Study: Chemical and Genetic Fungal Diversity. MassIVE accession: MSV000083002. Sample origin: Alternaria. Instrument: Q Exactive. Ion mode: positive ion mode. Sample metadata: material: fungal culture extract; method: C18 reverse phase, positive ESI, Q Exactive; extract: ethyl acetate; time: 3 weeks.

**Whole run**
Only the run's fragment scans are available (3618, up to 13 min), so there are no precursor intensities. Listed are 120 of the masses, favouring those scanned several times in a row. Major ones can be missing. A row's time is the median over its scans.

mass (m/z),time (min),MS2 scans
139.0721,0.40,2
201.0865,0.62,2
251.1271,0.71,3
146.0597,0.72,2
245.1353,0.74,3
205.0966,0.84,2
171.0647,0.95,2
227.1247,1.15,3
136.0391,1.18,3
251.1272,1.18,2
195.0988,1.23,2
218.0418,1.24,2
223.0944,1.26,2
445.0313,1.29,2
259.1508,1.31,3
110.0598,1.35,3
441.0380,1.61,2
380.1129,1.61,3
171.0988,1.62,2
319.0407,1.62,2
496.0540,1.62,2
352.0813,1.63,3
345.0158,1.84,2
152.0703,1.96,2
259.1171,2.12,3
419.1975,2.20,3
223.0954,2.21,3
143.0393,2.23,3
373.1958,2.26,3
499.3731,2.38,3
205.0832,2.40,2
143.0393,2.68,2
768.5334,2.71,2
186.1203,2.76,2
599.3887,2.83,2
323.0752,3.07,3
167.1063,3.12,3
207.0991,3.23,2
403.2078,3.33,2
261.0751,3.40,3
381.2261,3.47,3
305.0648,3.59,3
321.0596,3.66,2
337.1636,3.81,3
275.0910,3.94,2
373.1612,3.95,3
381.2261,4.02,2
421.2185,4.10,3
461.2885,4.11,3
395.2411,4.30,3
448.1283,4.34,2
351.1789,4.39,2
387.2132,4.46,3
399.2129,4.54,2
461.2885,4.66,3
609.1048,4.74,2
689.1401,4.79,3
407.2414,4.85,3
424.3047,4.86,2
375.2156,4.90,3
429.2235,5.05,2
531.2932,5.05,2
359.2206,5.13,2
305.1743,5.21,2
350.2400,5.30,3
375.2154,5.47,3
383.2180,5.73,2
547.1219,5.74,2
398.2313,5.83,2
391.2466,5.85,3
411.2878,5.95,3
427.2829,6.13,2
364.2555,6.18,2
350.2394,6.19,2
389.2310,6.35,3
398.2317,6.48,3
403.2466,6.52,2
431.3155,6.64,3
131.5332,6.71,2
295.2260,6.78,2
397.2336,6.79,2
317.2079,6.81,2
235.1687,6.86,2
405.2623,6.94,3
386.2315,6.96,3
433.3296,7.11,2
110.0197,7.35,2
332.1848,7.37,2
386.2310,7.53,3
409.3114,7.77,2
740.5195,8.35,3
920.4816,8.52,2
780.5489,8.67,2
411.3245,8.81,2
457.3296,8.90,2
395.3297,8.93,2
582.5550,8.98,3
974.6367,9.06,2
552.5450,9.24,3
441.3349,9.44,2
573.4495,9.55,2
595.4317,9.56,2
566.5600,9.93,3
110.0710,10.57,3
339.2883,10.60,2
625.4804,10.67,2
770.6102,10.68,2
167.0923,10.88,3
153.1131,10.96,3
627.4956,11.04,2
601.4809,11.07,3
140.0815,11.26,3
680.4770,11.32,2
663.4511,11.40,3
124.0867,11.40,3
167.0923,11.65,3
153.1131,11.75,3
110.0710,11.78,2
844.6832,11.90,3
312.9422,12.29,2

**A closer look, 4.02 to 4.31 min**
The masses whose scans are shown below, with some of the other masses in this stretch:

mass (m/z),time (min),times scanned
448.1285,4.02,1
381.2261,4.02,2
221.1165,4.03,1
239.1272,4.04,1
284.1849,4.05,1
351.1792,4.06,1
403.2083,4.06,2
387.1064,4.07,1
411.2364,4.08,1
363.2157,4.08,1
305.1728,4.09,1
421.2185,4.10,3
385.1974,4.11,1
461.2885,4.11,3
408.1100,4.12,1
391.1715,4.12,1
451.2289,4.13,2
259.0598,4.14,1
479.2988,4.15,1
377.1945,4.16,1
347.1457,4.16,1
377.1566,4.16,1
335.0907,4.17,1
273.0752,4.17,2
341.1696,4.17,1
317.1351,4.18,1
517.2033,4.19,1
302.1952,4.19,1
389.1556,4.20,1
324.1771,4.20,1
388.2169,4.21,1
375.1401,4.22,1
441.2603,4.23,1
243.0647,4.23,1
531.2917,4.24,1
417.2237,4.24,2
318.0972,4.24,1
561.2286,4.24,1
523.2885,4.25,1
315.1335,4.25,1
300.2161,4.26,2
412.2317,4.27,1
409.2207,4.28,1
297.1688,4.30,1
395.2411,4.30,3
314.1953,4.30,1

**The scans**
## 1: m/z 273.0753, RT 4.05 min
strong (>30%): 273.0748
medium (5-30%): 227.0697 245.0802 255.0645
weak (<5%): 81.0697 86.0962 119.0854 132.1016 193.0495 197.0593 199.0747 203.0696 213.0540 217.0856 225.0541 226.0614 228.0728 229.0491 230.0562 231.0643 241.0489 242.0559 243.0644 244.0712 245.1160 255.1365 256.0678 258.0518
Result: Neutral losses: H2O to 255.0645, CO to 245.0802, CH2O2 to 227.0697, C2H2O3 to 199.0747. By mass alone: 132.1016 C6H14NO2+, 86.0962 C5H12N+. No confident formula. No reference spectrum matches.

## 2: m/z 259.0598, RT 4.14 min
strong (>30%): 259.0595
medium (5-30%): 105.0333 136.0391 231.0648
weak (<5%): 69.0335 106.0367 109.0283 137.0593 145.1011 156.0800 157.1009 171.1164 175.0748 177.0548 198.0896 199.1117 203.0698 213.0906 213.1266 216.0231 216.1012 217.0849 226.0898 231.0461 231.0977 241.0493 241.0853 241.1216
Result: C14H11O5+; most likely C14H10O5 as [M+H]+. No structure assigned. Confidence 0.73.
Chance of each structure for C14H10O5 [M+H]+: Cc1c2cc(O)c(=O)cc-2oc2cc(O)c(O)cc12, p=29%; other, p=71%
Peaks: 69.0335 = C4H5O+; 105.0333 = C7H5O+; 109.0283 = C6H5O2+; 175.0748 = C11H11O2+ (loss of C3O3); 177.0548 = C10H9O3+ (loss of C4H2O2); 203.0698 = C12H11O3+ (loss of C2O2); 231.0648 = C13H11O4+ (loss of CO); 241.0493 = C14H9O4+ (loss of H2O); 259.0595 = C14H11O5+ precursor

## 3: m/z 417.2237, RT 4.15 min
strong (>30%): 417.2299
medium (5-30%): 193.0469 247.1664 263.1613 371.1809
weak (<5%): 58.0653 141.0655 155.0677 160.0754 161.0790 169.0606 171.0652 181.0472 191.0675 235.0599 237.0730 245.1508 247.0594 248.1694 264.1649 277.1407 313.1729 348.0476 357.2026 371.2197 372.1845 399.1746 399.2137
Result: Neutral losses: H2O to 399.2137, C2H4O2 to 357.2026. By mass alone: 58.0653 C3H8N+. Formula candidates: C22H34NaO6+, score 0.32. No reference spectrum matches.

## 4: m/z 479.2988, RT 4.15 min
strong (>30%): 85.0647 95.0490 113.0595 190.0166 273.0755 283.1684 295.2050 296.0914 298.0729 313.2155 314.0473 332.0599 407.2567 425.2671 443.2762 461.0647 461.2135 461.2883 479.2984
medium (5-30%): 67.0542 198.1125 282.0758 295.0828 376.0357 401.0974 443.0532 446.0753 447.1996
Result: C27H43O7+; most likely C27H42O7 as [M+H]+. No structure assigned.

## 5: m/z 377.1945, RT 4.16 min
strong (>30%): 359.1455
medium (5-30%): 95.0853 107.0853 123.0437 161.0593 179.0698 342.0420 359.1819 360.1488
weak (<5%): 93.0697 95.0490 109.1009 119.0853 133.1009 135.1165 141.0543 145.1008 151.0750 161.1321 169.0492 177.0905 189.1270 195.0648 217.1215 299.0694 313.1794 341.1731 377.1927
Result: C21H29O6+; most likely C21H28O6 as [M+H]+. No structure assigned. Much of the strong signal is not assigned to this ion.

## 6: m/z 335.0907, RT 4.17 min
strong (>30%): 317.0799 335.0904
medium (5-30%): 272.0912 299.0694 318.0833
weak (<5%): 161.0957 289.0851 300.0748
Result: The ion is C20H15O5+. Confidence 1.00.
Peaks: 289.0851 = C19H13O3+ (loss of CH2O2); 299.0694 = C20H11O3+ (loss of 2 H2O); 317.0799 = C20H13O4+ (loss of H2O); 335.0904 = C20H15O5+ precursor

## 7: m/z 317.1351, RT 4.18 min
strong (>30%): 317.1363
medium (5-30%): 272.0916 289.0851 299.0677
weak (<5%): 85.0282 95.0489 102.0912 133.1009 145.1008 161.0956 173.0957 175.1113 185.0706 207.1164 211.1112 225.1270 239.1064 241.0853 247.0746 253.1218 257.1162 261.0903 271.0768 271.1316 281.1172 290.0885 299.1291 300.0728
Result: The ion is C16H22NaO5+. This ion alone may not settle the call.

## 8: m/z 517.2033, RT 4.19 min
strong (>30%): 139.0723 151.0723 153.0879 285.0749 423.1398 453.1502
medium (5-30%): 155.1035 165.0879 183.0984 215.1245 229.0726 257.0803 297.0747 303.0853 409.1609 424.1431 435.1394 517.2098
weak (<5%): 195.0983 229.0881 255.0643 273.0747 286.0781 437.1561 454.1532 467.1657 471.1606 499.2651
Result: Ion formula probably C25H34NaO10+. Confidence 0.55.
Peaks: 139.0723 = C6H12NaO2+; 151.0723 = C7H12NaO2+; 153.0879 = C7H14NaO2+; 155.1035 = C7H16NaO2+; 165.0879 = C8H14NaO2+; 183.0984 = C8H16NaO3+; 215.1245 = C9H20NaO4+; 255.0643 = C15H11O4+; 257.0803 = C15H13O4+; 285.0749 = C16H13O5+; 303.0853 = C16H15O6+; 409.1609 = C22H26NaO6+

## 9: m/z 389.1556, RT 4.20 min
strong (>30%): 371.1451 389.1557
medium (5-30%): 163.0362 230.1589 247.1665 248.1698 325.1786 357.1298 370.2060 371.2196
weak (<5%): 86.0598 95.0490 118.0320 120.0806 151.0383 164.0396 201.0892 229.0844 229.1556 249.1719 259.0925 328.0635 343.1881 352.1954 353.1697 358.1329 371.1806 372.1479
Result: The ion is C19H26NaO7+.

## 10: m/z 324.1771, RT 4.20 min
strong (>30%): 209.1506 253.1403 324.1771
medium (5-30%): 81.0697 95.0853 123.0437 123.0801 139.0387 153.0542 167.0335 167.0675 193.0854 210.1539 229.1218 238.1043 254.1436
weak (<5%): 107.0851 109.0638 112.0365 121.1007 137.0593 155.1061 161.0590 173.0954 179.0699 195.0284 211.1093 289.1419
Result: C15H27NNaO5+; most likely C15H27NO5 as [M+Na]+. No structure assigned. Confidence 0.80.
Chance of each structure for C15H27NO5 [M+Na]+: CC(NC(=O)C(C)C1CCC(CC(O)C(C)C)O1)C(=O)O (in silico), p=6%; CCC(O)C(C)C1CCC(C(C)C(=O)NC(C)C(=O)O)O1 (in silico), p=5%; other, p=89%
Peaks: 81.0697 = C6H9+; 95.0853 = C7H11+; 109.0638 = C7H9O+; 123.0437 = C7H7O2+; 123.0801 = C8H11O+; 139.0387 = C7H7O3+; 153.0542 = C8H9O3+; 167.0335 = C8H7O4+; 167.0675 = C7H12NaO3+; 209.1506 = C11H22NaO2+; 229.1218 = C15H17O2+; 238.1043 = C10H17NNaO4+ (loss of C5H10O); 253.1403 = C12H22NaO4+ (loss of C3H5NO); 324.1771 = C15H27NNaO5+ precursor

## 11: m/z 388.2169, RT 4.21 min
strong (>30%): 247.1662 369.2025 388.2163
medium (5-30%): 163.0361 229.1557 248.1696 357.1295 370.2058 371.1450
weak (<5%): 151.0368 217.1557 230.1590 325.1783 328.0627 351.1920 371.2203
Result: C21H32NaO5+; most likely C21H32O5 as [M+Na]+. No structure assigned. What was isolated is the M+1 isotope of that ion. Confidence 0.86.

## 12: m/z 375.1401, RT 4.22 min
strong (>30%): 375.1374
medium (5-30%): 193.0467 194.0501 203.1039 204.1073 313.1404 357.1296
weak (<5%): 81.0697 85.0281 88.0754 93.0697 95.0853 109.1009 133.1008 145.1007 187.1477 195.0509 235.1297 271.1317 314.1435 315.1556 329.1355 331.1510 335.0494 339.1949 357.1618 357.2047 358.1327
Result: Neutral losses: H2O to 357.1296, CO2 to 331.1510, CH2O2 to 329.1355. By mass alone: 145.1007 C11H13+, 109.1009 C8H13+, 95.0853 C7H11+, 88.0754 C4H10NO+, 85.0281 C4H5O2+, 81.0697 C6H9+. No confident formula. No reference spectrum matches.

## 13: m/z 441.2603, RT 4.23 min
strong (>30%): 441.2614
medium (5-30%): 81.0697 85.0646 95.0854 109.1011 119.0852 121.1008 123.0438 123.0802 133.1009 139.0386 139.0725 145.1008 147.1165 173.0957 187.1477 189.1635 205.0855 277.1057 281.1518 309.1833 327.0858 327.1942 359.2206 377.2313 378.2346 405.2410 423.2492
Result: Ion formula probably C27H37O5+. This scan alone may not settle the call. Confidence 0.56.
Peaks: 81.0697 = C6H9+; 85.0646 = C5H9O+; 95.0854 = C7H11+; 109.1011 = C8H13+; 119.0852 = C9H11+; 123.0438 = C7H7O2+; 123.0802 = C8H11O+; 133.1009 = C10H13+; 139.0386 = C7H7O3+; 145.1008 = C11H13+; 147.1165 = C11H15+; 173.0957 = C12H13O+; 187.1477 = C14H19+; 189.1635 = C14H21+; 205.0855 = C12H13O3+; 277.1057 = C15H17O5+; 309.1833 = C21H25O2+; 327.1942 = C21H27O3+; 359.2206 = C22H31O4+ (loss of C5H6O); 377.2313 = C22H33O5+ (loss of C5H4); 405.2410 = C27H33O3+ (loss of 2 H2O); 441.2614 = C27H37O5+ precursor

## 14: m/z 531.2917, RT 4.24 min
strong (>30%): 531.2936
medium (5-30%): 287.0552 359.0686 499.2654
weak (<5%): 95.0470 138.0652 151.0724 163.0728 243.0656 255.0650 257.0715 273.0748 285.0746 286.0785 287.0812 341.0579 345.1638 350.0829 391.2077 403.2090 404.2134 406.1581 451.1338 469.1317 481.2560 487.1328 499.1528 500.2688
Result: C28H44NaO8+; most likely C28H44O8 as [M+Na]+. No structure assigned. This scan alone may not settle the call. Confidence 0.92.
Peaks: 95.0470 = C4H8NaO+; 151.0724 = C7H12NaO2+; 163.0728 = C8H12NaO2+; 243.0656 = C14H11O4+; 255.0650 = C15H11O4+; 273.0748 = C15H13O5+; 285.0746 = C16H13O5+; 391.2077 = C20H32NaO6+; 403.2090 = C21H32NaO6+; 499.2654 = C27H40NaO7+ (loss of CH4O); 531.2936 = C28H44NaO8+ precursor

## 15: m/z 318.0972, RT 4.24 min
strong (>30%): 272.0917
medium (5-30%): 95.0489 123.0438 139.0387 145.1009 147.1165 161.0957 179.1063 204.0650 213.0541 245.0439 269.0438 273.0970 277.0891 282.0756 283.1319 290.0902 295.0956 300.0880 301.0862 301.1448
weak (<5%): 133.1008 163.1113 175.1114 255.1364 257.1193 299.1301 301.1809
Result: C16H16NO6+; most likely C16H15NO6 as [M+H]+. No structure assigned. Confidence 0.77.
Peaks: 95.0489 = C6H7O+; 123.0438 = C7H7O2+; 139.0387 = C7H7O3+; 145.1009 = C11H13+; 161.0957 = C11H13O+; 204.0650 = C11H10NO3+; 213.0541 = C13H9O3+; 245.0439 = C13H9O5+ (loss of C3H7NO); 269.0438 = C15H9O5+; 272.0917 = C15H14NO4+ (loss of CH2O2); 282.0756 = C16H12NO4+ (loss of 2 H2O)

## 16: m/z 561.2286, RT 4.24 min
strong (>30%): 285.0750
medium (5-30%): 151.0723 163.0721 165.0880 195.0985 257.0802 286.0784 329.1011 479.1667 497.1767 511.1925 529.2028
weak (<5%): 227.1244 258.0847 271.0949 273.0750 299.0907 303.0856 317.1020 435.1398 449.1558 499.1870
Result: No confident formula. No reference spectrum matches.

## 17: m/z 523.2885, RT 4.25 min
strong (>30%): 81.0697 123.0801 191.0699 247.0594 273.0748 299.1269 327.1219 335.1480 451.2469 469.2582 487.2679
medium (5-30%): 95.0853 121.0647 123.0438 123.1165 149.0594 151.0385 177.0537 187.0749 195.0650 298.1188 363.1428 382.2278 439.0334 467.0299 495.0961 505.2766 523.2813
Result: Ion formula probably C28H43O9+. Confidence 0.60.
Peaks: 81.0697 = C6H9+; 95.0853 = C7H11+; 121.0647 = C8H9O+; 123.0438 = C7H7O2+; 123.0801 = C8H11O+; 123.1165 = C9H15+; 149.0594 = C9H9O2+; 151.0385 = C8H7O3+; 177.0537 = C10H9O3+; 187.0749 = C12H11O2+; 191.0699 = C11H11O3+; 195.0650 = C10H11O4+; 247.0594 = C13H11O5+; 273.0748 = C15H13O5+; 335.1480 = C18H23O6+; 363.1428 = C19H23O7+; 451.2469 = C28H35O5+; 469.2582 = C28H37O6+ (loss of 3 H2O); 487.2679 = C28H39O7+ (loss of 2 H2O)

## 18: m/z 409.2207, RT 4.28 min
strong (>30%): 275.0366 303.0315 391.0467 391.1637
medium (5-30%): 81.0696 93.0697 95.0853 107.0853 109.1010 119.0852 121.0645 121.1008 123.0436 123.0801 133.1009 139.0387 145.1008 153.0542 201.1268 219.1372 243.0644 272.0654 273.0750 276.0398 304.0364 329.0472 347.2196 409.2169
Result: C22H33O7+; most likely C22H32O7 as [M+H]+. No structure assigned. Much of the strong signal is not assigned to this ion.

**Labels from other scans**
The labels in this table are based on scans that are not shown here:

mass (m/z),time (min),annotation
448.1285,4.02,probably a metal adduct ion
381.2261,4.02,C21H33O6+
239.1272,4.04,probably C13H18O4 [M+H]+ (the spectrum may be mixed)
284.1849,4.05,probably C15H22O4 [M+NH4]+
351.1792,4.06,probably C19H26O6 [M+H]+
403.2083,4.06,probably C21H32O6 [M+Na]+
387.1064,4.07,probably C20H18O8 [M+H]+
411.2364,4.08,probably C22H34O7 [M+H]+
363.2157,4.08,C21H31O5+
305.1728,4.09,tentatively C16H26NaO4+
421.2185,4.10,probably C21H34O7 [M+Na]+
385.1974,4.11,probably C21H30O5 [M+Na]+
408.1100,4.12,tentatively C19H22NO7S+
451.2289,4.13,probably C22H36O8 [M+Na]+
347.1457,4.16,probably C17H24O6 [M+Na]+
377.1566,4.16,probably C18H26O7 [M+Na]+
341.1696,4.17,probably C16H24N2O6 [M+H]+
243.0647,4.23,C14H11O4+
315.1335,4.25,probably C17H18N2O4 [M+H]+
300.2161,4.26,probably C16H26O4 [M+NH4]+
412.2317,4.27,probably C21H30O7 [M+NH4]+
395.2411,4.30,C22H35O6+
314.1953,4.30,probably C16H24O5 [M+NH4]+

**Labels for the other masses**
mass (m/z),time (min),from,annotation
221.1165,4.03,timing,probably [M+H-H2O]+ of the molecule that gives 239.1272 (C13H18O4)
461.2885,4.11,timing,probably [M+H-H2O]+ of the molecule that gives 479.2988 (C27H42O7)
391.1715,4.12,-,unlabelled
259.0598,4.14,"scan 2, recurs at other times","probably C14H10O5 [M+H]+ (perhaps background, or a peak's tail)"
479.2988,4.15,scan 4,probably C27H42O7 [M+H]+
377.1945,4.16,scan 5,probably C21H28O6 [M+H]+ (the spectrum may be mixed)
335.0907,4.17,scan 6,C20H15O5+
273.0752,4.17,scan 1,unlabelled
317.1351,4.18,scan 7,probably C16H22NaO5+
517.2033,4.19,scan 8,tentatively C25H34NaO10+
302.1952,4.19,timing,probably [M+H]+ of the molecule that gives 324.1771 (C15H27NO5)
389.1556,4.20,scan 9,probably C19H26NaO7+
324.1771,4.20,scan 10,probably C15H27NO5 [M+Na]+
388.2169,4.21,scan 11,perhaps an isotope peak of C21H32NaO5+
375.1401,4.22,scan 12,unlabelled
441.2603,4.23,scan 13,tentatively C27H37O5+
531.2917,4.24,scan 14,probably C28H44O8 [M+Na]+
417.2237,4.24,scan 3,unlabelled
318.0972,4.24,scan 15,probably C16H15NO6 [M+H]+
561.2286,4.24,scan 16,unlabelled
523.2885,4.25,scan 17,tentatively C28H43O9+
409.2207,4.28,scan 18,probably C22H32O7 [M+H]+ (the spectrum may be mixed)
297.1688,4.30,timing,probably [M+H]+ of the molecule that gives 314.1953 (C16H24O5)

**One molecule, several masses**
- At 4.04 min, 2 masses probably come from one molecule, C13H18O4: 239.1272 [M+H]+ and 221.1165 [M+H-H2O]+.
- At 4.15 min, 2 masses probably come from one molecule, C27H42O7: 479.2988 [M+H]+ and 461.2885 [M+H-H2O]+.
- At 4.20 min, 2 masses probably come from one molecule, C15H27NO5: 324.1771 [M+Na]+ and 302.1952 [M+H]+.
- At 4.30 min, 2 masses probably come from one molecule, C16H24O5: 314.1953 [M+NH4]+ and 297.1688 [M+H]+.